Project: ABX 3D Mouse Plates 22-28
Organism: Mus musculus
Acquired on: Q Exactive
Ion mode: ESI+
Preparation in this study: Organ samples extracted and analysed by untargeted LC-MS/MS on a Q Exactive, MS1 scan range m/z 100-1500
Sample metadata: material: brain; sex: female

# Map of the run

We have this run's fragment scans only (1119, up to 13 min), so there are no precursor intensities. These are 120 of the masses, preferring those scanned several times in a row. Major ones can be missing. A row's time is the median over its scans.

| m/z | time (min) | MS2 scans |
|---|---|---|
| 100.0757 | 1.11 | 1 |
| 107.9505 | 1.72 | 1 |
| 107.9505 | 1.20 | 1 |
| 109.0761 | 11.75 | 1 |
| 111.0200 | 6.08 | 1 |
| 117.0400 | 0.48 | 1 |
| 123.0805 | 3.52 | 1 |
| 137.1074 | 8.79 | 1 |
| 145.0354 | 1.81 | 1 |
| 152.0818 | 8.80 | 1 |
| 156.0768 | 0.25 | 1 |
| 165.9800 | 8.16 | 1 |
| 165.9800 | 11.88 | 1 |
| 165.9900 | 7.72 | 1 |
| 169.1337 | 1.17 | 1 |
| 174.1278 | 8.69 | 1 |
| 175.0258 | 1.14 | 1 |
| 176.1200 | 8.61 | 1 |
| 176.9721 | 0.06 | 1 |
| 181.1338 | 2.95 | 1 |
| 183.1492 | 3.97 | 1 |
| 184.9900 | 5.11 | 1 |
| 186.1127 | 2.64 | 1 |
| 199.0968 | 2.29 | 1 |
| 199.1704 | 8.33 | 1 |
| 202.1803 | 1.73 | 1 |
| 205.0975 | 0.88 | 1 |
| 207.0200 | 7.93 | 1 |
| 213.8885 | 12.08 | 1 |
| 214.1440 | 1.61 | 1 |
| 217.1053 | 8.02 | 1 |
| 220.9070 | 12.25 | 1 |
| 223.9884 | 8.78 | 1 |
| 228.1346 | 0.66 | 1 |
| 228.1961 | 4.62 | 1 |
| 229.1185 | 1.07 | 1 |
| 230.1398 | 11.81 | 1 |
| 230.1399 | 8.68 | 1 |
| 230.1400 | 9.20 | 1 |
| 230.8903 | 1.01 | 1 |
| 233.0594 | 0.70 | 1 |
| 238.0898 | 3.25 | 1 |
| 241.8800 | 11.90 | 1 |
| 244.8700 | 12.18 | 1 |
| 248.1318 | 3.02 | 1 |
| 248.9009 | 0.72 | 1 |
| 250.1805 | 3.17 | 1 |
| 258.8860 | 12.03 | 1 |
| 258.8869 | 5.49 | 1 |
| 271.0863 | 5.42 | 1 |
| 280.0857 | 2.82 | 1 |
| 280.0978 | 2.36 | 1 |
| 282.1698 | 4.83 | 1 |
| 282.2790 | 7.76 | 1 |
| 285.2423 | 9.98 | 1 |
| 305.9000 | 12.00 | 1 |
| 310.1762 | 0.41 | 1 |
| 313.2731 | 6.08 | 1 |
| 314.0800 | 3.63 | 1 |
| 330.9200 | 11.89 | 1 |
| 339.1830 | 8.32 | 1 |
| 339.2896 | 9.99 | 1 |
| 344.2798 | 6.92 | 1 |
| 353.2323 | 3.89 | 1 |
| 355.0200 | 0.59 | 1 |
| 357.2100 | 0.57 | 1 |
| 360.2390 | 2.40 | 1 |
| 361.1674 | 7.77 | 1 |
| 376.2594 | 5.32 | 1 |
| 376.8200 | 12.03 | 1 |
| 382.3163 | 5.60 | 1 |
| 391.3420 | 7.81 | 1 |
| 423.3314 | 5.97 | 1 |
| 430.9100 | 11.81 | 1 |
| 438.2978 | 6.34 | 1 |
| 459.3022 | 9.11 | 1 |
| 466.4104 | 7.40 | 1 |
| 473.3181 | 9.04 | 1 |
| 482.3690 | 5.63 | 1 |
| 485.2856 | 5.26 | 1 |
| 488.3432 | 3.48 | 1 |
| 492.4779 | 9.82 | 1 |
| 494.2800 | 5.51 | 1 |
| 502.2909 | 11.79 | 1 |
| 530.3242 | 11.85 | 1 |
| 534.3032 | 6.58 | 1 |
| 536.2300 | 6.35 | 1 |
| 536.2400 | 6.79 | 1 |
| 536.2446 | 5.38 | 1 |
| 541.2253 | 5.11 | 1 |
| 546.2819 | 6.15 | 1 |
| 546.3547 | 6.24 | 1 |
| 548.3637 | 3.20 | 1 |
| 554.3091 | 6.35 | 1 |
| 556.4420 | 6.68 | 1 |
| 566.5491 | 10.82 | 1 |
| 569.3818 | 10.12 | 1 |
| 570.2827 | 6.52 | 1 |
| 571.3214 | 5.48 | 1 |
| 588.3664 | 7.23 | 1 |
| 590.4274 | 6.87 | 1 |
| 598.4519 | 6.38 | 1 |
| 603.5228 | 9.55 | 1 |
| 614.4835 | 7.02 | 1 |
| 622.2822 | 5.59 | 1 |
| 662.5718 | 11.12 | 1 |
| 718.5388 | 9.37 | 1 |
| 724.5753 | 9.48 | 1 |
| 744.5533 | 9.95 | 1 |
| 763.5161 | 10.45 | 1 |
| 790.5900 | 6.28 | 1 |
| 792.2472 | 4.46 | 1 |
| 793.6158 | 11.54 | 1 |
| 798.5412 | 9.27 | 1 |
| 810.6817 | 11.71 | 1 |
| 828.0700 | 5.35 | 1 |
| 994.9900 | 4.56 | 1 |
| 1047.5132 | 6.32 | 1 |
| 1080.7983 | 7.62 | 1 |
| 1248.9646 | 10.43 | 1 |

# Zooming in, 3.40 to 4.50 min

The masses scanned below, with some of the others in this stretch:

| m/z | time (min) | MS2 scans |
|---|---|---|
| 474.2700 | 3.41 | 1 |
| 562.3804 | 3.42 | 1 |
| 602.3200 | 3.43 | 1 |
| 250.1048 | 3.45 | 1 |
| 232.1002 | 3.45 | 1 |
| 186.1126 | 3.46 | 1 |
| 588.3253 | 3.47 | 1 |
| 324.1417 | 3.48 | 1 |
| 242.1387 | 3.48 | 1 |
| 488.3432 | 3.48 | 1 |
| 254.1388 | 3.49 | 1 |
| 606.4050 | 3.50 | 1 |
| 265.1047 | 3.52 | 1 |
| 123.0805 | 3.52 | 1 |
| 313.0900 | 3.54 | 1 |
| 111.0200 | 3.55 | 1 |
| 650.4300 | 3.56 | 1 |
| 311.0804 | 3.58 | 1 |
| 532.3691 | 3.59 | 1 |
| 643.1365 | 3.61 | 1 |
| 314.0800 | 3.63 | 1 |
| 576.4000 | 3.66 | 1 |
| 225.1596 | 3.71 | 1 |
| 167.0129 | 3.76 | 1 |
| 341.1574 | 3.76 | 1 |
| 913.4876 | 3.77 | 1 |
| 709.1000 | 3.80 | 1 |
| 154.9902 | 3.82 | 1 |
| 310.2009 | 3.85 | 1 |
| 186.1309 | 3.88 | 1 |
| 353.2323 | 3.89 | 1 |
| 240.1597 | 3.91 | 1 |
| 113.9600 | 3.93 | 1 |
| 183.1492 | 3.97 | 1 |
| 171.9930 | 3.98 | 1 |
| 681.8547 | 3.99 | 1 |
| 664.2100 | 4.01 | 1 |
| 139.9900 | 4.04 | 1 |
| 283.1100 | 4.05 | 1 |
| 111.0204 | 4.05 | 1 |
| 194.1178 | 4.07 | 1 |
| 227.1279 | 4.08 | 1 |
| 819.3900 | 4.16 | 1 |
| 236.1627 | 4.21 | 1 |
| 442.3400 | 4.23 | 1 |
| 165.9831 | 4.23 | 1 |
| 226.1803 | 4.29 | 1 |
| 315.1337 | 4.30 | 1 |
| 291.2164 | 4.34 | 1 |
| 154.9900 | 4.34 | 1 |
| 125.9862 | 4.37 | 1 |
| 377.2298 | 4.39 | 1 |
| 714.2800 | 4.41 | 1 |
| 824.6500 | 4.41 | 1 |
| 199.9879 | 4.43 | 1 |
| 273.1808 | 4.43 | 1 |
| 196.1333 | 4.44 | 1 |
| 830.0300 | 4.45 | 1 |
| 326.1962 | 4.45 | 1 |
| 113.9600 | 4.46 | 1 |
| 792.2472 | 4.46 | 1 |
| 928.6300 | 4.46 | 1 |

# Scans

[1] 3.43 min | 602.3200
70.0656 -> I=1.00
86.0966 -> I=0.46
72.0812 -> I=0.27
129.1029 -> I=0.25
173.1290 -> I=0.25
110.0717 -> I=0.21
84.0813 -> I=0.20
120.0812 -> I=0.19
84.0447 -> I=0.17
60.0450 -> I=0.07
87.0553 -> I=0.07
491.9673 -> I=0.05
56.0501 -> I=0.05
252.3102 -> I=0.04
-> Low-mass fragments fit 173.1290 C8H17N2O2+, 129.1029 C6H13N2O+, 120.0812 C8H10N+, 110.0717 C5H8N3+, 87.0553 C3H7N2O+, 86.0966 C5H12N+, 84.0813 C5H10N+, 84.0447 C4H6NO+, 72.0812 C4H10N+, 70.0656 C4H8N+, 60.0450 C2H6NO+. Often a marker: 120.0812 (phenylalanine immonium), 110.0717 (histidine immonium), 86.0966 (leucine or isoleucine immonium); isomers are possible. Formula: undetermined. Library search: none.

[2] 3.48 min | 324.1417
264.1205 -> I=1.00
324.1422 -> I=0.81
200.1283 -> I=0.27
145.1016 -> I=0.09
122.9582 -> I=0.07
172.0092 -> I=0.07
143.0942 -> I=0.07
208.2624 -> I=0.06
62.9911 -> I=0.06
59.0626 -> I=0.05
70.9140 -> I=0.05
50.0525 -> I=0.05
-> Best ion formula, uncertain: C14H23NNaO6+.
Peak assignments:
324.1422 precursor
264.1205 C12H19NNaO4+ loss of C2H4O2
200.1283 C10H18NO3+
145.1016 C11H13+

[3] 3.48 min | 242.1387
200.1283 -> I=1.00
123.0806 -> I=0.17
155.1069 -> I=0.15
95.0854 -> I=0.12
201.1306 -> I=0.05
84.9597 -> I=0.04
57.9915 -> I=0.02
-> Best ion formula, uncertain: C12H20NO4+. Likely class: Carboxylic acids and derivatives.
Peak assignments:
200.1283 C10H18NO3+ loss of C2H2O
155.1069 C9H15O2+ loss of C3H5NO2
123.0806 C8H11O+
95.0854 C7H11+

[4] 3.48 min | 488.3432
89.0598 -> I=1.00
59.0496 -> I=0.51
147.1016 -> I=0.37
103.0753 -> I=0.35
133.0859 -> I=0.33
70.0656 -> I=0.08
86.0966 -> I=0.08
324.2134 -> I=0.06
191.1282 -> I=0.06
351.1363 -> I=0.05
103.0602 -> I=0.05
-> Best ion formula, uncertain: C22H50NO10+.
Structure candidates for C22H46O10 [M+NH4]+, most likely first:
18% CCCOCCOCCOCCOCCOCCOCCOCCOCCOCCOC
4% COCCOCCOCCOCCOCCOCCOCCOCCOCCOC(C)C
78% none of these
Peak assignments:
191.1282 C9H19O4+
147.1016 C7H15O3+
133.0859 C6H13O3+
103.0753 C5H11O2+
89.0598 C4H9O2+
59.0496 C3H7O+

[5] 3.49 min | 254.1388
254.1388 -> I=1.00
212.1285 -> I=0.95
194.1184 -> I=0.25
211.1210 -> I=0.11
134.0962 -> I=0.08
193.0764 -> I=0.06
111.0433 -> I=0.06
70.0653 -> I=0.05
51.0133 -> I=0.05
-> [M+H]+ of C13H19NO4; a weak lead is N-[1-(4-methoxy-6-oxopyran-2-yl)-2-methylbutyl]acetamide, CCC(C)C(NC(C)=O)c1cc(OC)cc(=O)o1 or something close to it.
Structure candidates for C13H19NO4 [M+H]+, most likely first:
50% N-[1-(4-methoxy-6-oxopyran-2-yl)-2-methylbutyl]acetamide, CCC(C)C(NC(C)=O)c1cc(OC)cc(=O)o1
11% [4-(3-methoxypropoxy)-3-methyl-2-pyridinyl]methyl acetate, COCCCOc1ccnc(COC(C)=O)c1C
39% none of these
Peak assignments:
254.1388 precursor
212.1285 C11H18NO3+ loss of C2H2O
211.1210 C11H17NO3+•
194.1184 C11H16NO2+ loss of C2H4O2
134.0962 C9H12N+
111.0433 C6H7O2+
70.0653 C4H8N+

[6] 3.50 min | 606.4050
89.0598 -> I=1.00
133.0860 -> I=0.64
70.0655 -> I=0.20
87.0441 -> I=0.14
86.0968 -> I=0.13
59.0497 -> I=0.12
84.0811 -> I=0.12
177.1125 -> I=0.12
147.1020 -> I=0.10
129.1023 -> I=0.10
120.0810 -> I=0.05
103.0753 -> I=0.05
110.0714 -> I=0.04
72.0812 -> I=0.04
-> Best ion formula, uncertain: C27H60NO13+.
Structure candidates for C27H56O13 [M+NH4]+, most likely first:
18% CC(C)OCCOCCOCCOCCOCCOCCOCCOCCOCCOCCOCCOCCO
82% none of these
Peak assignments:
177.1125 C8H17O4+
147.1020 C7H15O3+
133.0860 C6H13O3+
103.0753 C5H11O2+
89.0598 C4H9O2+
87.0441 C4H7O2+
59.0497 C3H7O+

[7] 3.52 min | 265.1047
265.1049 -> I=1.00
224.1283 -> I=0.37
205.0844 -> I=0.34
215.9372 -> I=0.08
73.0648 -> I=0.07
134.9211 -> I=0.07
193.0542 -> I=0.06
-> Best ion formula, uncertain: C12H18NaO5+.

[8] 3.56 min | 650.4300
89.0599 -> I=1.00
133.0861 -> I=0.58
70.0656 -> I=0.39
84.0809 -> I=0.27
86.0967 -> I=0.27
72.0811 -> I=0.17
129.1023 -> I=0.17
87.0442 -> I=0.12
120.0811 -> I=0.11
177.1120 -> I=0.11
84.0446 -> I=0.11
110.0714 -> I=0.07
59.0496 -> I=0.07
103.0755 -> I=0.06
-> Best ion formula, uncertain: C29H64NO14+. This scan alone may not settle the call.
Peak assignments:
177.1120 C8H17O4+
133.0861 C6H13O3+
103.0755 C5H11O2+
89.0599 C4H9O2+
87.0442 C4H7O2+
59.0496 C3H7O+

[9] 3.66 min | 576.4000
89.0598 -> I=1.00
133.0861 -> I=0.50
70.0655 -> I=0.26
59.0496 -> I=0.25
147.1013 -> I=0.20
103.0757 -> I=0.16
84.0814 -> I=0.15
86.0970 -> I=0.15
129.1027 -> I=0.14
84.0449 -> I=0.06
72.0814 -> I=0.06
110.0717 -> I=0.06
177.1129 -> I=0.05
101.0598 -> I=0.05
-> Low-mass fragments fit 133.0861 C6H13O3+, 129.1027 C6H13N2O+, 110.0717 C5H8N3+, 103.0757 C5H11O2+, 101.0598 C5H9O2+, 89.0598 C4H9O2+, 86.0970 C5H12N+, 84.0814 C5H10N+, 84.0449 C4H6NO+, 72.0814 C4H10N+, 70.0655 C4H8N+, 59.0496 C3H7O+. Often a marker: 133.0861 (polyethylene glycol unit), 89.0598 (polyethylene glycol unit), 84.0814 (lysine or pipecolate immonium); isomers are possible. Formula: undetermined. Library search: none.

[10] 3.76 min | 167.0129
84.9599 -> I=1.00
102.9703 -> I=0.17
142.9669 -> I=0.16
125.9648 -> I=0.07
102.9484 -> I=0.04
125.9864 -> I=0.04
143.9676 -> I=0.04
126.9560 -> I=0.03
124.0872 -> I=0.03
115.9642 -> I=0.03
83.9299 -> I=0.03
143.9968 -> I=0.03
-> Likely inorganic or metal-containing ion.

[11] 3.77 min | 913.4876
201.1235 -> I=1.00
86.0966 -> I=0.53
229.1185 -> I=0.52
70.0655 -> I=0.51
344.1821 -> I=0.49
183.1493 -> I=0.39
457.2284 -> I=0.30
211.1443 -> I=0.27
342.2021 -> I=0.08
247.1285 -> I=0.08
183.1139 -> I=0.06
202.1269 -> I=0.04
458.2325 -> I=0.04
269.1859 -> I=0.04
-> C41H69N8O15+; most likely C41H68N8O15 as [M+H]+. No structure assigned.
Peak assignments:
342.2021 C16H28N3O5+
247.1285 C10H19N2O5+
229.1185 C10H17N2O4+
211.1443 C11H19N2O2+
201.1235 C9H17N2O3+
183.1493 C10H19N2O+
183.1139 C9H15N2O2+
86.0966 C5H12N+
70.0655 C4H8N+

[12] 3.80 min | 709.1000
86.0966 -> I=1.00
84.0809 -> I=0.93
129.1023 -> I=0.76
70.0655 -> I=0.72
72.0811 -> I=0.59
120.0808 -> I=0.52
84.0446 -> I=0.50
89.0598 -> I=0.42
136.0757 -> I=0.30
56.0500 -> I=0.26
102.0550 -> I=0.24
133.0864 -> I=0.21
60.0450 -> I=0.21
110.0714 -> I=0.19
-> Low-mass fragments fit 136.0757 C8H10NO+, 133.0864 C6H13O3+, 129.1023 C6H13N2O+, 120.0808 C8H10N+, 110.0714 C5H8N3+, 102.0550 C4H8NO2+, 89.0598 C4H9O2+, 86.0966 C5H12N+, 84.0809 C5H10N+, 84.0446 C4H6NO+, 72.0811 C4H10N+, 70.0655 C4H8N+, 60.0450 C2H6NO+, 56.0500 C3H6N+. Often a marker: 136.0757 (tyrosine immonium), 133.0864 (polyethylene glycol unit), 120.0808 (phenylalanine immonium); isomers are possible. Ranked ion formulas (unconfirmed): C28H25N2O20+, score 0.20. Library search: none.

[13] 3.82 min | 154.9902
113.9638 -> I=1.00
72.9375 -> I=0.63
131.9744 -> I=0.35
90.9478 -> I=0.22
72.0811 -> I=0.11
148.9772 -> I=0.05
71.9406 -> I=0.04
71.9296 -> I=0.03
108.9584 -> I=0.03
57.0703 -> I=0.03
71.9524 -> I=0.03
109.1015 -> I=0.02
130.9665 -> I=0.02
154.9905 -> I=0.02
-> Likely inorganic or metal-containing ion.

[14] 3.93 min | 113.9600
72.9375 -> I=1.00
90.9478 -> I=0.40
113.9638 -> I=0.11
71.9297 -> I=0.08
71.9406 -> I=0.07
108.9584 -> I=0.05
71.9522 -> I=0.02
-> Likely inorganic or metal-containing ion.

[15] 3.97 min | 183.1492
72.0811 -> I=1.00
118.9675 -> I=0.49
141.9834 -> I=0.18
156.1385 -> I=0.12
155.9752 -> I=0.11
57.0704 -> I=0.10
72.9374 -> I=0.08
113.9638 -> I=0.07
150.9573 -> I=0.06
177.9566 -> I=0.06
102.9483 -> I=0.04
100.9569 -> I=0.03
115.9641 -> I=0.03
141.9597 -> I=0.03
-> Best ion formula, uncertain: C10H19N2O+.
Peak assignments:
156.1385 C9H18NO+ loss of HCN
72.0811 C4H10N+
57.0704 C4H9+

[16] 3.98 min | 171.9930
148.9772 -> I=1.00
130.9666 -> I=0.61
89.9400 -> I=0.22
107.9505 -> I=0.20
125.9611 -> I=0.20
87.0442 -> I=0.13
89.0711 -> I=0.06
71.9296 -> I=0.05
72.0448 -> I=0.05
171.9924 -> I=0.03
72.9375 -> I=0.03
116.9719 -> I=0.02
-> Likely inorganic or metal-containing ion.

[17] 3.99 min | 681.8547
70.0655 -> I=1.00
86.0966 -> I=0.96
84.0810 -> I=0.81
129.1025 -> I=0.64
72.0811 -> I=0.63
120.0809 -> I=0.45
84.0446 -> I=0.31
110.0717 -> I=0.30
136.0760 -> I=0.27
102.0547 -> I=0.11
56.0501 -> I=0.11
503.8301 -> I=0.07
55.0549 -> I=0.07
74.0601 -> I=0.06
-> Low-mass fragments fit 136.0760 C8H10NO+, 129.1025 C6H13N2O+, 120.0809 C8H10N+, 110.0717 C5H8N3+, 102.0547 C4H8NO2+, 86.0966 C5H12N+, 84.0810 C5H10N+, 84.0446 C4H6NO+, 74.0601 C3H8NO+, 72.0811 C4H10N+, 70.0655 C4H8N+, 56.0501 C3H6N+, 55.0549 C4H7+. Often a marker: 136.0760 (tyrosine immonium), 120.0809 (phenylalanine immonium), 110.0717 (histidine immonium); isomers are possible. Formula: undetermined. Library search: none.

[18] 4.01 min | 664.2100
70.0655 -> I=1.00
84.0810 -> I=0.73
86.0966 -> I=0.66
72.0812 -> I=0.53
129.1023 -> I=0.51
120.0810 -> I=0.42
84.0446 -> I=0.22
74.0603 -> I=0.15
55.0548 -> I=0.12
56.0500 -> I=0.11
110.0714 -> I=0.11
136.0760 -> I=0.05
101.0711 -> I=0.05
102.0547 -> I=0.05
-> Low-mass fragments fit 129.1023 C6H13N2O+, 120.0810 C8H10N+, 110.0714 C5H8N3+, 86.0966 C5H12N+, 84.0810 C5H10N+, 84.0446 C4H6NO+, 74.0603 C3H8NO+, 72.0812 C4H10N+, 70.0655 C4H8N+, 56.0500 C3H6N+, 55.0548 C4H7+. Often a marker: 120.0810 (phenylalanine immonium), 86.0966 (leucine or isoleucine immonium), 84.0810 (lysine or pipecolate immonium); isomers are possible. Formula: undetermined. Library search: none.

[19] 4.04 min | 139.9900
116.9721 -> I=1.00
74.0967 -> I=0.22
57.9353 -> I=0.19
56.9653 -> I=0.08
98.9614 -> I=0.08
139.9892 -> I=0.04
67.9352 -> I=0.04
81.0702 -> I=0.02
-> Likely inorganic or metal-containing ion.

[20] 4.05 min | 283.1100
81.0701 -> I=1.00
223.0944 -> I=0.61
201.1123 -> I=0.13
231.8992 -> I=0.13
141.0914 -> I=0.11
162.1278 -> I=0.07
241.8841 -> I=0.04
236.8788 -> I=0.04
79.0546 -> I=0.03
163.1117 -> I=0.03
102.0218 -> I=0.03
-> Low-mass fragments fit 162.1278 C11H16N+, 141.0914 C8H13O2+, 81.0701 C6H9+. Formula: undetermined. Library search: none.

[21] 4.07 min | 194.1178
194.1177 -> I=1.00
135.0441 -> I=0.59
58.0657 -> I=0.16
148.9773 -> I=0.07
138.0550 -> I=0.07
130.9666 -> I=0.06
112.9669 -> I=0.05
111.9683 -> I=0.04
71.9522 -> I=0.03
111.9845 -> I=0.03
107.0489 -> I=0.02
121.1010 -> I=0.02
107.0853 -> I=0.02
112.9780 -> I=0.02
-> Tentatively (4-carboxyphenyl)methyl-trimethylazanium, C[N+](C)(C)Cc1ccc(C(=O)O)cc1 (C11H16NO2, [M]+).
Structure candidates for C11H16NO2 [M]+, most likely first:
54% (4-carboxyphenyl)methyl-trimethylazanium, C[N+](C)(C)Cc1ccc(C(=O)O)cc1
6% (3-carboxyphenyl)methyl-trimethylazanium, C[N+](C)(C)Cc1cccc(C(=O)O)c1
40% none of these
Peak assignments:
194.1177 precursor
138.0550 C7H8NO2+ loss of C4H8
135.0441 C8H7O2+ loss of C3H9N
58.0657 C3H8N+

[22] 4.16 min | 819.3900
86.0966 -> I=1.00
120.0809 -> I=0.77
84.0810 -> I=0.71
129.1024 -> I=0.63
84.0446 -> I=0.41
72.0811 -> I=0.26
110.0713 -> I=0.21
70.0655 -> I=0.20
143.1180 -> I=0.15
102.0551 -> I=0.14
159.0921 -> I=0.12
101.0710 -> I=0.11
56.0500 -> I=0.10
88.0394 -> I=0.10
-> Low-mass fragments fit 159.0921 C10H11N2+, 143.1180 C7H15N2O+, 129.1024 C6H13N2O+, 120.0809 C8H10N+, 110.0713 C5H8N3+, 102.0551 C4H8NO2+, 101.0710 C4H9N2O+, 88.0394 C3H6NO2+, 86.0966 C5H12N+, 84.0810 C5H10N+, 84.0446 C4H6NO+, 72.0811 C4H10N+, 70.0655 C4H8N+, 56.0500 C3H6N+. Often a marker: 120.0809 (phenylalanine immonium), 110.0713 (histidine immonium), 86.0966 (leucine or isoleucine immonium); isomers are possible. Formula: undetermined. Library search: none.

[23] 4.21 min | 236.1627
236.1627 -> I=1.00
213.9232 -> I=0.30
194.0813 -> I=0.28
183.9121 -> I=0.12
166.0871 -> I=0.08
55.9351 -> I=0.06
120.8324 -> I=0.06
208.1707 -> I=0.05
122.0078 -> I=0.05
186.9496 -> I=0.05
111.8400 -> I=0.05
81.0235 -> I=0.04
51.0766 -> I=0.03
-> Likely inorganic or metal-containing ion. This scan alone may not settle the call.

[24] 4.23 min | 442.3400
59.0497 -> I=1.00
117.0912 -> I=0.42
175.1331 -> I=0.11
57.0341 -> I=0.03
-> Likely PPG (7), CC(O)COC(C)COC(C)COC(C)COC(C)COC(C)COC(C)CO (C21H44O8, [M+NH4]+). Likely class: Organooxygen compounds.
Structure candidates for C21H44O8 [M+NH4]+, most likely first:
85% PPG (7), CC(O)COC(C)COC(C)COC(C)COC(C)COC(C)COC(C)CO
3% CC(O)COCC(C)OCC(C)OCC(C)OCC(C)OCC(C)OCC(C)O
12% none of these
Peak assignments:
175.1331 C9H19O3+
117.0912 C6H13O2+
59.0497 C3H7O+

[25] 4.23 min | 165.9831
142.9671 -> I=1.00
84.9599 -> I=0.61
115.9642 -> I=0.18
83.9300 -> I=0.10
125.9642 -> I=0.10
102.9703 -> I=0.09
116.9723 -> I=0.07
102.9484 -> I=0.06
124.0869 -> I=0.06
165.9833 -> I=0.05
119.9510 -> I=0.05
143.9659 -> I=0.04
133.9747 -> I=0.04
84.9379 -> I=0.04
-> Likely inorganic or metal-containing ion.

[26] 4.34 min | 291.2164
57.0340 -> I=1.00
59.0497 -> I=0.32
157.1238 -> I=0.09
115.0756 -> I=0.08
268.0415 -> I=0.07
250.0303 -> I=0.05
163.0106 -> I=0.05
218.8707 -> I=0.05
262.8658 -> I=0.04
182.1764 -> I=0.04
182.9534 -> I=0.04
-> C15H31O5+; most likely C15H30O5 as [M+H]+. No structure assigned. Likely class: Organooxygen compounds.
Structure candidates, most likely first:
34% C=CCOCC(C)OCC(C)OCC(C)OCC(C)O as [M+H]+
12% 2-[2-[2-(2-prop-2-enoxypropoxy)propoxy]propoxy]propan-1-ol, C=CCOC(C)COC(C)COC(C)COC(C)CO as [M+H]+
7% PPG (5), CC(O)COC(C)COC(C)COC(C)COC(C)CO as [M+H-H2O]+
47% none of these
Peak assignments:
115.0756 C6H11O2+
59.0497 C3H7O+
57.0340 C3H5O+

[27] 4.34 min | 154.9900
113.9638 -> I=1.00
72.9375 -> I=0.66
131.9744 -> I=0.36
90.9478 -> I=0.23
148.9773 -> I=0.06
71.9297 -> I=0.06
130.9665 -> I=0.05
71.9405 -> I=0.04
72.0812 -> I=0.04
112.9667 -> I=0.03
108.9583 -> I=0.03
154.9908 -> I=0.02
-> Likely inorganic or metal-containing ion.

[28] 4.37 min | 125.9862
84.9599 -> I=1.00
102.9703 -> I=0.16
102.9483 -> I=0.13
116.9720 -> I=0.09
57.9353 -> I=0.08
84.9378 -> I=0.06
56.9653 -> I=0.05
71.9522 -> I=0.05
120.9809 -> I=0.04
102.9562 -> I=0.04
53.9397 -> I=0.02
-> Likely inorganic or metal-containing ion.

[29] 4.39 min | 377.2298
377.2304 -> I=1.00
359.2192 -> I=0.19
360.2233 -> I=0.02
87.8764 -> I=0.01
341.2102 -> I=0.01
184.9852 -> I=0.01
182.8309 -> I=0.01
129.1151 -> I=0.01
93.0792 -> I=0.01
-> Tentatively dinoprost, CCCCCC(O)C=CC1C(O)CC(O)C1CC=CCCCC(=O)O (C20H34O5, [M+Na]+). Likely class: Fatty Acyls.
Structure candidates for C20H34O5 [M+Na]+, most likely first:
67% dinoprost, CCCCCC(O)C=CC1C(O)CC(O)C1CC=CCCCC(=O)O
5% 5-F2c-IsoP, CCCCCC=CCC1C(O)CC(O)C1C=CC(O)CCCC(=O)O
4% CCCCCC1C(=O)CC(O)C1C=CC(O)CCCCCCC(=O)O
4% CCC(O)C=CC1C(O)CC(O)C1CC=CCCCCCCC(=O)O
20% none of these
Peak assignments:
377.2304 precursor
359.2192 C20H32NaO4+ loss of H2O

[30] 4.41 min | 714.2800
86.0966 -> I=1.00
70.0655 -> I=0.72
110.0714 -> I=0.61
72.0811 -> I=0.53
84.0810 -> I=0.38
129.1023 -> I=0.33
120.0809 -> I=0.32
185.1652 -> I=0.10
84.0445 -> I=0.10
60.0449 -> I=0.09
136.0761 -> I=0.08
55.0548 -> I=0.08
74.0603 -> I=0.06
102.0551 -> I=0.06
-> Low-mass fragments fit 136.0761 C8H10NO+, 129.1023 C6H13N2O+, 120.0809 C8H10N+, 110.0714 C5H8N3+, 102.0551 C4H8NO2+, 86.0966 C5H12N+, 84.0810 C5H10N+, 84.0445 C4H6NO+, 74.0603 C3H8NO+, 72.0811 C4H10N+, 70.0655 C4H8N+, 60.0449 C2H6NO+, 55.0548 C4H7+. Often a marker: 120.0809 (phenylalanine immonium), 110.0714 (histidine immonium), 86.0966 (leucine or isoleucine immonium); isomers are possible. Formula: undetermined. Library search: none.

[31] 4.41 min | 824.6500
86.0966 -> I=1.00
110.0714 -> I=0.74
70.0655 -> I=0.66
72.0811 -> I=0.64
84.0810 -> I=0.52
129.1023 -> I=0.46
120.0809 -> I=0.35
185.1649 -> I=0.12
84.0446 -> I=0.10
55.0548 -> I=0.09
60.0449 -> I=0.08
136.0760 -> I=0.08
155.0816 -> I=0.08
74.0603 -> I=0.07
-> Low-mass fragments fit 155.0816 C7H11N2O2+, 136.0760 C8H10NO+, 129.1023 C6H13N2O+, 120.0809 C8H10N+, 110.0714 C5H8N3+, 86.0966 C5H12N+, 84.0810 C5H10N+, 84.0446 C4H6NO+, 74.0603 C3H8NO+, 72.0811 C4H10N+, 70.0655 C4H8N+, 60.0449 C2H6NO+, 55.0548 C4H7+. Often a marker: 120.0809 (phenylalanine immonium), 110.0714 (histidine immonium), 86.0966 (leucine or isoleucine immonium); isomers are possible. Formula: undetermined. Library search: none.

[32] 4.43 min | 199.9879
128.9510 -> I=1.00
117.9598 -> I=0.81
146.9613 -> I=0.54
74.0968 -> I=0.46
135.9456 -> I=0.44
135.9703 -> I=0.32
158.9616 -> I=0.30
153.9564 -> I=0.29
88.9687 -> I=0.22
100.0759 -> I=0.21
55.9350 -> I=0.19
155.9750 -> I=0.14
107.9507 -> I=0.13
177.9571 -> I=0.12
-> Likely inorganic or metal-containing ion.

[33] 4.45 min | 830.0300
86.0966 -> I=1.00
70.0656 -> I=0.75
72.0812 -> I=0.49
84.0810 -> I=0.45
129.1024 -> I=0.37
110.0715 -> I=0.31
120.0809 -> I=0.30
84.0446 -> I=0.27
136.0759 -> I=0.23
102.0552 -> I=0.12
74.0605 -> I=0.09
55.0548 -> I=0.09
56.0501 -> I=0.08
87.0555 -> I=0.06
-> Low-mass fragments fit 136.0759 C8H10NO+, 129.1024 C6H13N2O+, 120.0809 C8H10N+, 110.0715 C5H8N3+, 102.0552 C4H8NO2+, 87.0555 C3H7N2O+, 86.0966 C5H12N+, 84.0810 C5H10N+, 84.0446 C4H6NO+, 74.0605 C3H8NO+, 72.0812 C4H10N+, 70.0656 C4H8N+, 56.0501 C3H6N+, 55.0548 C4H7+. Often a marker: 136.0759 (tyrosine immonium), 120.0809 (phenylalanine immonium), 110.0715 (histidine immonium); isomers are possible. Formula: undetermined. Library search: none.

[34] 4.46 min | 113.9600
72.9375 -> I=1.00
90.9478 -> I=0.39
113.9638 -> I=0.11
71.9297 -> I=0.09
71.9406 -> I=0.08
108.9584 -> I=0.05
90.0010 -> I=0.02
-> Likely inorganic or metal-containing ion.

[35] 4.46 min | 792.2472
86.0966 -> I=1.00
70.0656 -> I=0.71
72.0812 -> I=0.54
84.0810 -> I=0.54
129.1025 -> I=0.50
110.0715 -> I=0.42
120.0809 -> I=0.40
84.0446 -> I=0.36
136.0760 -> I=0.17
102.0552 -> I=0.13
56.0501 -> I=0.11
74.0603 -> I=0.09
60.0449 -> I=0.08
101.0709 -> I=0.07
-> Low-mass fragments fit 136.0760 C8H10NO+, 129.1025 C6H13N2O+, 120.0809 C8H10N+, 110.0715 C5H8N3+, 102.0552 C4H8NO2+, 101.0709 C4H9N2O+, 86.0966 C5H12N+, 84.0810 C5H10N+, 84.0446 C4H6NO+, 74.0603 C3H8NO+, 72.0812 C4H10N+, 70.0656 C4H8N+, 60.0449 C2H6NO+, 56.0501 C3H6N+. Often a marker: 136.0760 (tyrosine immonium), 120.0809 (phenylalanine immonium), 110.0715 (histidine immonium); isomers are possible. Formula: undetermined. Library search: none.

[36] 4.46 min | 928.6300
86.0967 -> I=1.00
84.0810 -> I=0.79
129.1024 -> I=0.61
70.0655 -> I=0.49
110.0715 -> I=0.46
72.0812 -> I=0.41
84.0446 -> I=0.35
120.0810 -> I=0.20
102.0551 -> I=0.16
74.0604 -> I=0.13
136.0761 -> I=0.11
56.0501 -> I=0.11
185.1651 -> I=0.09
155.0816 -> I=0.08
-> Low-mass fragments fit 155.0816 C7H11N2O2+, 136.0761 C8H10NO+, 129.1024 C6H13N2O+, 120.0810 C8H10N+, 110.0715 C5H8N3+, 102.0551 C4H8NO2+, 86.0967 C5H12N+, 84.0810 C5H10N+, 84.0446 C4H6NO+, 74.0604 C3H8NO+, 72.0812 C4H10N+, 70.0655 C4H8N+, 56.0501 C3H6N+. Often a marker: 120.0810 (phenylalanine immonium), 110.0715 (histidine immonium), 86.0967 (leucine or isoleucine immonium); isomers are possible. Formula: undetermined. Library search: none.

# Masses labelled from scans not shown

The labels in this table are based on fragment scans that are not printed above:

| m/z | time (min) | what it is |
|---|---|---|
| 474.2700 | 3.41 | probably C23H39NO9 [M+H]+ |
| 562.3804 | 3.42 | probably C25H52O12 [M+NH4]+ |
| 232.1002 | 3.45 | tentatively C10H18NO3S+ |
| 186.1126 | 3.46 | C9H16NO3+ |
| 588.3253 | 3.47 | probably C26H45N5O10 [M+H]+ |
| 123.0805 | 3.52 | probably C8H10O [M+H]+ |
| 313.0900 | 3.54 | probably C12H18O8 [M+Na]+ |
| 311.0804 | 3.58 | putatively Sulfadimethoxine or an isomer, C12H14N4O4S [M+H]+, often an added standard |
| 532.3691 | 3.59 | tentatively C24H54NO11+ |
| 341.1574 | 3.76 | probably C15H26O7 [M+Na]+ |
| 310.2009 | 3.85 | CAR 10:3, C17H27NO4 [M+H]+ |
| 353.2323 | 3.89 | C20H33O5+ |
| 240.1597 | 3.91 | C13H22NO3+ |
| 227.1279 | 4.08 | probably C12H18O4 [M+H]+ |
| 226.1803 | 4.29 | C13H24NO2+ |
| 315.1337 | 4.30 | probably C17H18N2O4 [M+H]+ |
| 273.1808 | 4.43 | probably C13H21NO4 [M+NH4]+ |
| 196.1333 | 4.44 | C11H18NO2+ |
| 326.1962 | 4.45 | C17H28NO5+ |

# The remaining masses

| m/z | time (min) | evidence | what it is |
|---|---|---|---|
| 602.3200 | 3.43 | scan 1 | no label |
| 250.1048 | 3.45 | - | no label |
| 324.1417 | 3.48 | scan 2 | tentatively C14H23NNaO6+ |
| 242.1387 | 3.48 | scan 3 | tentatively C12H20NO4+ |
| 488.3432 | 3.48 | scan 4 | tentatively C22H50NO10+ |
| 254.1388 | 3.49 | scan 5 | tentatively N-[1-(4-methoxy-6-oxopyran-2-yl)-2-methylbutyl]acetamide or an isomer, C13H19NO4 [M+H]+ |
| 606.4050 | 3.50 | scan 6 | tentatively C27H60NO13+ |
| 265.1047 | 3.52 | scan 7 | tentatively C12H18NaO5+ |
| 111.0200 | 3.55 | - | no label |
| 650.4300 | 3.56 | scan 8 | tentatively C29H64NO14+ |
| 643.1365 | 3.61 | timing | probably [2M+Na]+ of the molecule that gives 311.0804 (putatively Sulfadimethoxine or an isomer), often an added standard |
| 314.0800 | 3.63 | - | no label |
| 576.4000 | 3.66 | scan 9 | no label |
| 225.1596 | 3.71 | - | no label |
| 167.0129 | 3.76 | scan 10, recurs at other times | probably an inorganic or metal-containing ion (perhaps background, or a peak's tail) |
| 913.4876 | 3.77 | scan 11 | probably C41H68N8O15 [M+H]+ |
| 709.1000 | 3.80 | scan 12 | no label |
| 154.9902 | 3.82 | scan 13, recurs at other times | probably an inorganic or metal-containing ion (perhaps background, or a peak's tail) |
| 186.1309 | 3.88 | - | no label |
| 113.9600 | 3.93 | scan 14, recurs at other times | probably an inorganic or metal-containing ion (perhaps background, or a peak's tail) |
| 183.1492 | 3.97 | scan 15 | tentatively C10H19N2O+ |
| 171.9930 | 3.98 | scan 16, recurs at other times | probably an inorganic or metal-containing ion (perhaps background, or a peak's tail) |
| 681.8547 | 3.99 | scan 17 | no label |
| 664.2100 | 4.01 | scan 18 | no label |
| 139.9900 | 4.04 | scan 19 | probably an inorganic or metal-containing ion |
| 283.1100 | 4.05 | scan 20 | no label |
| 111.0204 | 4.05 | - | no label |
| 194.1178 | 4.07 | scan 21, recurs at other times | tentatively (4-carboxyphenyl)methyl-trimethylazanium, C11H16NO2 [M]+, usually a lab contaminant (perhaps background, or a peak's tail) |
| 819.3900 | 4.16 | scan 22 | no label |
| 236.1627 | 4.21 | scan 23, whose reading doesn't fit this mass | no label |
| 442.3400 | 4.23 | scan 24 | likely PPG (7), C21H44O8 [M+NH4]+, usually a lab contaminant |
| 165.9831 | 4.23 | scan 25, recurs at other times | probably an inorganic or metal-containing ion (perhaps background, or a peak's tail) |
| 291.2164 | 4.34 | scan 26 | probably C15H30O5 [M+H]+ |
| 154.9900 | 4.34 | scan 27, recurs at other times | probably an inorganic or metal-containing ion (perhaps background, or a peak's tail) |
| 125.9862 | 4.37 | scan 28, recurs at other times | probably an inorganic or metal-containing ion (perhaps background, or a peak's tail) |
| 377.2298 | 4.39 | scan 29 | tentatively dinoprost, C20H34O5 [M+Na]+ |
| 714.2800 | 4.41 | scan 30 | no label |
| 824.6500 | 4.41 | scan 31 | no label |
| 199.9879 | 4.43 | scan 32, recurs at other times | probably an inorganic or metal-containing ion (perhaps background, or a peak's tail) |
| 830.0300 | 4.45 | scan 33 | no label |
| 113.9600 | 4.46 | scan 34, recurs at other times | probably an inorganic or metal-containing ion (perhaps background, or a peak's tail) |
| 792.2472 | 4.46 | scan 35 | no label |
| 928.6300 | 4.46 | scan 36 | no label |

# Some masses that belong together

- At 3.58 min, 2 masses probably come from one molecule, putatively Sulfadimethoxine or an isomer (C12H14N4O4S), often an added standard: 311.0804 [M+H]+ and 643.1365 [2M+Na]+.